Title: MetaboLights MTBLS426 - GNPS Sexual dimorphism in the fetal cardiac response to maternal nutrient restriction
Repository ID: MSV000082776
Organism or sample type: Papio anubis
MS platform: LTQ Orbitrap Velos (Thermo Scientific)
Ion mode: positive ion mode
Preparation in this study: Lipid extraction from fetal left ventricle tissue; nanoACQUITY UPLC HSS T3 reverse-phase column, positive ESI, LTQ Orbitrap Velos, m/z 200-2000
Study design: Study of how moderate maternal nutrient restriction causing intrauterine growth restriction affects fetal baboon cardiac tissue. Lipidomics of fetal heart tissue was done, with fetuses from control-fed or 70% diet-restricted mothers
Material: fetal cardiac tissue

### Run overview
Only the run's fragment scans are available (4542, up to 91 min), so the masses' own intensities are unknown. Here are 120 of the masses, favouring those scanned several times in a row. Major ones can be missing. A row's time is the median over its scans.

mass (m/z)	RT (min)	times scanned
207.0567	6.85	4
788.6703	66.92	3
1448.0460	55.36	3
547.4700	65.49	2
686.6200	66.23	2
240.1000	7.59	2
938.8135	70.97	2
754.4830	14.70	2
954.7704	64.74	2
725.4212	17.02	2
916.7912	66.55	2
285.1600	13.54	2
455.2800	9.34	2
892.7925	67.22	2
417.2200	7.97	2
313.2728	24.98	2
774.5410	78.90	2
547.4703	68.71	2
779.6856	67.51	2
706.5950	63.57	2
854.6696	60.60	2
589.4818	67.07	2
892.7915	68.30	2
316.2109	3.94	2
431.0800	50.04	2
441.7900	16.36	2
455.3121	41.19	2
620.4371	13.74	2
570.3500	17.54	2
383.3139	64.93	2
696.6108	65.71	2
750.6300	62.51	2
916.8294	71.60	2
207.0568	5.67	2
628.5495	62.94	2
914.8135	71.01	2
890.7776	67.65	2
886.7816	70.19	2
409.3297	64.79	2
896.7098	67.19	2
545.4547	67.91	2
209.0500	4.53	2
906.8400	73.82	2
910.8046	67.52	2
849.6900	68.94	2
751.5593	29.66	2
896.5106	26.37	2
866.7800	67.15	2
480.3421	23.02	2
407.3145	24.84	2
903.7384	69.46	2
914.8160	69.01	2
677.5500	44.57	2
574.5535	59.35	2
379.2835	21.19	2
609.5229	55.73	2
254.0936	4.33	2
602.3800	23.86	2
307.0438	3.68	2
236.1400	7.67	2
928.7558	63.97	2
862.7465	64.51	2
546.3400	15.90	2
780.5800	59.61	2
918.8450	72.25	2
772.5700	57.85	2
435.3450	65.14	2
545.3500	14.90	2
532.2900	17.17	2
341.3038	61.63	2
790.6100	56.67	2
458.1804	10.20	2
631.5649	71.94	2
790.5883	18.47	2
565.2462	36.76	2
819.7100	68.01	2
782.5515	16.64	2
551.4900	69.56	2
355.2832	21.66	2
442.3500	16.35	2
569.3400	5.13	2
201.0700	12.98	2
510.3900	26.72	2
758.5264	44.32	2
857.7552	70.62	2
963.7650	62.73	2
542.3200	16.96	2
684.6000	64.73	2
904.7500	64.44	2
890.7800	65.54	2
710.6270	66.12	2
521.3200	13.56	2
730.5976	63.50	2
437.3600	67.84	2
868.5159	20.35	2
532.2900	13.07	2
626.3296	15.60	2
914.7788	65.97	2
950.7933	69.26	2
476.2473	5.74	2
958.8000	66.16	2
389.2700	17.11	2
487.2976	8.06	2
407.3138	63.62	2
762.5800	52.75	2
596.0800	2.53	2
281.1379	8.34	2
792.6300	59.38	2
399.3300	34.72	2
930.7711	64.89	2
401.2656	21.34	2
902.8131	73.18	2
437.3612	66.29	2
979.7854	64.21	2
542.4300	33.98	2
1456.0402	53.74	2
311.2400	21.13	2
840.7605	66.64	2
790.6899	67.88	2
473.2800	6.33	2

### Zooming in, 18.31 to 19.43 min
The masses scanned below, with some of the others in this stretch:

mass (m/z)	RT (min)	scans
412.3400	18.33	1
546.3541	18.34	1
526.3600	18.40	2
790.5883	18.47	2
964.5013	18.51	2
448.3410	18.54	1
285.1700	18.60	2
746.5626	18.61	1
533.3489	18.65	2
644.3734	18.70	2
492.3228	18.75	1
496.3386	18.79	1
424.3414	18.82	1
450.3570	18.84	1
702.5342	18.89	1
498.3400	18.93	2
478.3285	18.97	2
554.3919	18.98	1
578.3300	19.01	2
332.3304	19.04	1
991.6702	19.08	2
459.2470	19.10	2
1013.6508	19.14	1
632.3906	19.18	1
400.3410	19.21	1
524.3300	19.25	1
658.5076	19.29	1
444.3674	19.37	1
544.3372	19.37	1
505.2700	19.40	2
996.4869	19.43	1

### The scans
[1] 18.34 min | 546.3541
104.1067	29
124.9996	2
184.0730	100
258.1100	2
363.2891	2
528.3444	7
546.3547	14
Level 3: LPC 20:3 | C28H52NO7P | [M+H]+.
Peaks: 546.3547: C28H53NO7P+ (precursor); 528.3444: C28H51NO6P+ (H2O lost); 184.0730: C5H15NO4P+; 104.1067: C5H14NO+

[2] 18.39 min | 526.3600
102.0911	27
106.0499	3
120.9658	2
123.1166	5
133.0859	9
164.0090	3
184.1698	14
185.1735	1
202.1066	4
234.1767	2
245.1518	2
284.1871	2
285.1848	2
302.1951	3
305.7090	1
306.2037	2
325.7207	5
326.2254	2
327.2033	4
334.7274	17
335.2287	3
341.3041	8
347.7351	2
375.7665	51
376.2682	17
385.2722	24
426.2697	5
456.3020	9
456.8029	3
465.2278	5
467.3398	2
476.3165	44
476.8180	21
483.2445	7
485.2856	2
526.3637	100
Small ions: 133.0859 C6H13O3+, 123.1166 C9H15+, 106.0499 C3H8NO3+. Formula: undetermined. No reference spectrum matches.

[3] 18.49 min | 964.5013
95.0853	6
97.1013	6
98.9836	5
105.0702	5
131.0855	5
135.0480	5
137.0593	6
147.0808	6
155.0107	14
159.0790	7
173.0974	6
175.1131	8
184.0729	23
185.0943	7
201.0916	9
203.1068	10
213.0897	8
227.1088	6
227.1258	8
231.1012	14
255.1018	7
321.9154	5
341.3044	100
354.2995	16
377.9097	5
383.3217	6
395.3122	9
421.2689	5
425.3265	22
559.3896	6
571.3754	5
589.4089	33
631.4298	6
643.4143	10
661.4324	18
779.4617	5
Small ions: 131.0855 C10H11+, 105.0702 C8H9+, 97.1013 C7H13+, 95.0853 C7H11+. Formula: undetermined. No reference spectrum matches.

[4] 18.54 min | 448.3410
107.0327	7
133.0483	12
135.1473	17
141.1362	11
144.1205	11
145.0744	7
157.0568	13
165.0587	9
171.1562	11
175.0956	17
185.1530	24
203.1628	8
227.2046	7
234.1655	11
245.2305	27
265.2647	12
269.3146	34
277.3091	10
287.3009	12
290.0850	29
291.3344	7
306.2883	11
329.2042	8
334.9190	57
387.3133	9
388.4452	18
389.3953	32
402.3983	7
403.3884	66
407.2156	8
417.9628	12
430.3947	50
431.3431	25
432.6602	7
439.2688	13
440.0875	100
Best ion formula, uncertain: C27H46NO4+. Much of the strong signal is not assigned to this ion.

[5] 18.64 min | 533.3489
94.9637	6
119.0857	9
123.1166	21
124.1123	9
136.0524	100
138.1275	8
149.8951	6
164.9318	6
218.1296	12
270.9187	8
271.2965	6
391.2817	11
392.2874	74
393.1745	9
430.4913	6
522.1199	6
Small ions: 138.1275 C9H16N+, 124.1123 C8H14N+, 123.1166 C9H15+, 119.0857 C9H11+. Formula: undetermined. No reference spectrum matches.

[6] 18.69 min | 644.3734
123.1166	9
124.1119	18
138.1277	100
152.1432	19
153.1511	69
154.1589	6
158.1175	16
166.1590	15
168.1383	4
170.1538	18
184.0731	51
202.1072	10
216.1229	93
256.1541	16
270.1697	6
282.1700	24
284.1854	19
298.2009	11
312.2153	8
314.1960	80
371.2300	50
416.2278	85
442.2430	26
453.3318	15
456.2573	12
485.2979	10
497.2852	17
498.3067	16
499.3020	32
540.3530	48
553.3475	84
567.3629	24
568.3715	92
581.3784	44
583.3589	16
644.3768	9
Small ions: 166.1590 C11H20N+, 158.1175 C8H16NO2+, 154.1589 C10H20N+, 152.1432 C10H18N+, 138.1277 C9H16N+, 124.1119 C8H14N+, 123.1166 C9H15+. Formula candidates: C34H55NNaO9+, score 0.10. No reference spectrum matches.

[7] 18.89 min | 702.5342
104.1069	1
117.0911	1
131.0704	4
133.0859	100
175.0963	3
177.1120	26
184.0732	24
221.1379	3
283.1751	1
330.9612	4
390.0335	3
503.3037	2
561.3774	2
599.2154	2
Likely formula C35H72O12 ([M+NH4]+, ion C35H76NO12+). (p = 0.94). Likely class: Organooxygen compounds.
Structure candidates for C35H72O12 [M+NH4]+, most likely first: CCCCCCCCCCCCCOCCOCCOCCOCCOCCOCCOCCOCCOCCOCCOCCO: 0.22; CC(C)CCCCCCCCCCOCCOCCOCCOCCOCCOCCOCCOCCOCCOCCOCCO: 0.11; something else: 0.67
Peaks: 177.1120: C8H17O4+; 133.0859: C6H13O3+

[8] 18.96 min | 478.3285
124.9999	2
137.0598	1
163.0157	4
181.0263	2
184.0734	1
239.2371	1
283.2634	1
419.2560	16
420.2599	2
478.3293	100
Composition C24H49NO6P+; not identified further. (p = 0.99). Likely class: Glycerophospholipids.
Peaks: 478.3293: C24H49NO6P+ (precursor); 419.2560: C21H40O6P+ (C3H9N lost); 184.0734: C5H15NO4P+; 181.0263: C5H10O5P+; 163.0157: C5H8O4P+; 124.9999: C2H6O4P+

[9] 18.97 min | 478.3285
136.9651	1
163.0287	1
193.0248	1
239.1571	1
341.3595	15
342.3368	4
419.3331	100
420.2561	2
Composition C24H49NO6P+; not identified further. This scan alone may not settle the call.

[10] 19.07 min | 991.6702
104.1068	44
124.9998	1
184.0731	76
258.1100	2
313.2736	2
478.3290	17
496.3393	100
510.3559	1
Composition C48H101N2O14P2+; not identified further. (p = 0.99).
Peaks: 184.0731: C5H15NO4P+; 104.1068: C5H14NO+

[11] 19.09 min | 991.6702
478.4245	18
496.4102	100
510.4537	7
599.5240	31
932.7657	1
Composition C48H101N2O14P2+; not identified further. This scan alone may not settle the call. (p = 0.97).
Peaks: 496.4102: C26H59NO5P+; 478.4245: C30H56NO3+

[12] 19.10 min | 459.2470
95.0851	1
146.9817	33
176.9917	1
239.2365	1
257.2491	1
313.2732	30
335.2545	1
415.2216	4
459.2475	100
Tentatively C=COP(=O)(O)OCC(O)COC(=O)CCCCCCCCCCCCCCC or a related isomer (C21H41O7P, [M+Na]+). (p = 0.51). Likely class: Glycerophospholipids.
Structure candidates for C21H41O7P [M+Na]+, most likely first: C=COP(=O)(O)OCC(O)COC(=O)CCCCCCCCCCCCCCC: 0.25; CCCCCCCCCCCCCCCC(=O)OCC(O)COP1(=O)OCCO1 (in silico): 0.10; something else: 0.65
Peaks: 459.2475: C21H41NaO7P+ (precursor); 313.2732: C19H37O3+; 146.9817: C2H5NaO4P+

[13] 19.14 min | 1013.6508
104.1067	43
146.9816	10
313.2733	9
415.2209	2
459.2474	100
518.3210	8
Composition C48H100N2NaO14P2+; not identified further. (p = 0.99). Likely class: Glycerophospholipids.
Peaks: 146.9816: C2H5NaO4P+; 104.1067: C5H14NO+

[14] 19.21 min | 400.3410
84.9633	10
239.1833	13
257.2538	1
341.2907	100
Composition C23H46NO4+; not identified further. (p = 1.00)

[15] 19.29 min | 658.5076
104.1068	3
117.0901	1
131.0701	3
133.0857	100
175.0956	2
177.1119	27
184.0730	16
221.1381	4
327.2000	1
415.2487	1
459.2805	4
Likely formula C33H68O11 ([M+NH4]+, ion C33H72NO11+). (p = 0.94).
Structure candidates for C33H68O11 [M+NH4]+, most likely first: CC(C)CCCCCCCCCCOCCOCCOCCOCCOCCOCCOCCOCCOCCOCCO: 0.24; C13-Alcohol-10-ethoxylate, CCCCCCCCCCCCCOCCOCCOCCOCCOCCOCCOCCOCCOCCOCCO: 0.20; something else: 0.56
Peaks: 459.2805: C20H43O11+; 177.1119: C8H17O4+; 133.0857: C6H13O3+

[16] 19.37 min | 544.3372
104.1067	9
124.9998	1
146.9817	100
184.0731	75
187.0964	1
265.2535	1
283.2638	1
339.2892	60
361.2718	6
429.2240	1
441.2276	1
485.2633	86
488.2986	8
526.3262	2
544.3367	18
Likely formula C26H52NO7P ([M+Na]+, ion C26H52NNaO7P+). (p = 0.98). Likely class: Glycerophospholipids.
Peaks: 544.3367: C26H52NNaO7P+ (precursor); 485.2633: C23H43NaO7P+ (C3H9N lost); 339.2892: C21H39O3+; 146.9817: C2H5NaO4P+; 104.1067: C5H14NO+

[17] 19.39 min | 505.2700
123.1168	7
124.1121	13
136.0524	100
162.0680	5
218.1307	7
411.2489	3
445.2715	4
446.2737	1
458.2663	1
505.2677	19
Small ions: 124.1121 C8H14N+, 123.1168 C9H15+. Formula: undetermined. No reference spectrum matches.

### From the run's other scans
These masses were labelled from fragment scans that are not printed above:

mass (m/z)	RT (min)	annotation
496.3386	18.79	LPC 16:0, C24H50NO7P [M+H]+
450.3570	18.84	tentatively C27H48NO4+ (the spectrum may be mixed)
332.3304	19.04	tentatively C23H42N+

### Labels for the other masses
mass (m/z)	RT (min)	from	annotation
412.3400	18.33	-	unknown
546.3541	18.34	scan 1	LPC 20:3, C28H52NO7P [M+H]+
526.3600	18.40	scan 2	unknown
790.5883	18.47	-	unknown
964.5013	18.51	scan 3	unknown
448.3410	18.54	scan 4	tentatively C27H46NO4+ (the spectrum may be mixed)
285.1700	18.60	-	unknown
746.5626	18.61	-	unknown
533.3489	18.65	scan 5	unknown
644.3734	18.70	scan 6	unknown
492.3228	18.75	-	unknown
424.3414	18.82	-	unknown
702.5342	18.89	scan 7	probably C35H72O12 [M+NH4]+
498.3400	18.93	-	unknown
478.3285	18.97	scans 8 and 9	C24H49NO6P+
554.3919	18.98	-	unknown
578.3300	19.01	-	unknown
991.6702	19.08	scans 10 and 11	C48H101N2O14P2+
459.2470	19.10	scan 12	tentatively C=COP(=O)(O)OCC(O)COC(=O)CCCCCCCCCCCCCCC or an isomer, C21H41O7P [M+Na]+
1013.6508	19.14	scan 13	C48H100N2NaO14P2+
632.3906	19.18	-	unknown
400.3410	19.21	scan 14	C23H46NO4+
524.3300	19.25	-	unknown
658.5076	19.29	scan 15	probably C33H68O11 [M+NH4]+
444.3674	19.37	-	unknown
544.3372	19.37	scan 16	probably C26H52NO7P [M+Na]+
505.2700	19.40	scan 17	unknown
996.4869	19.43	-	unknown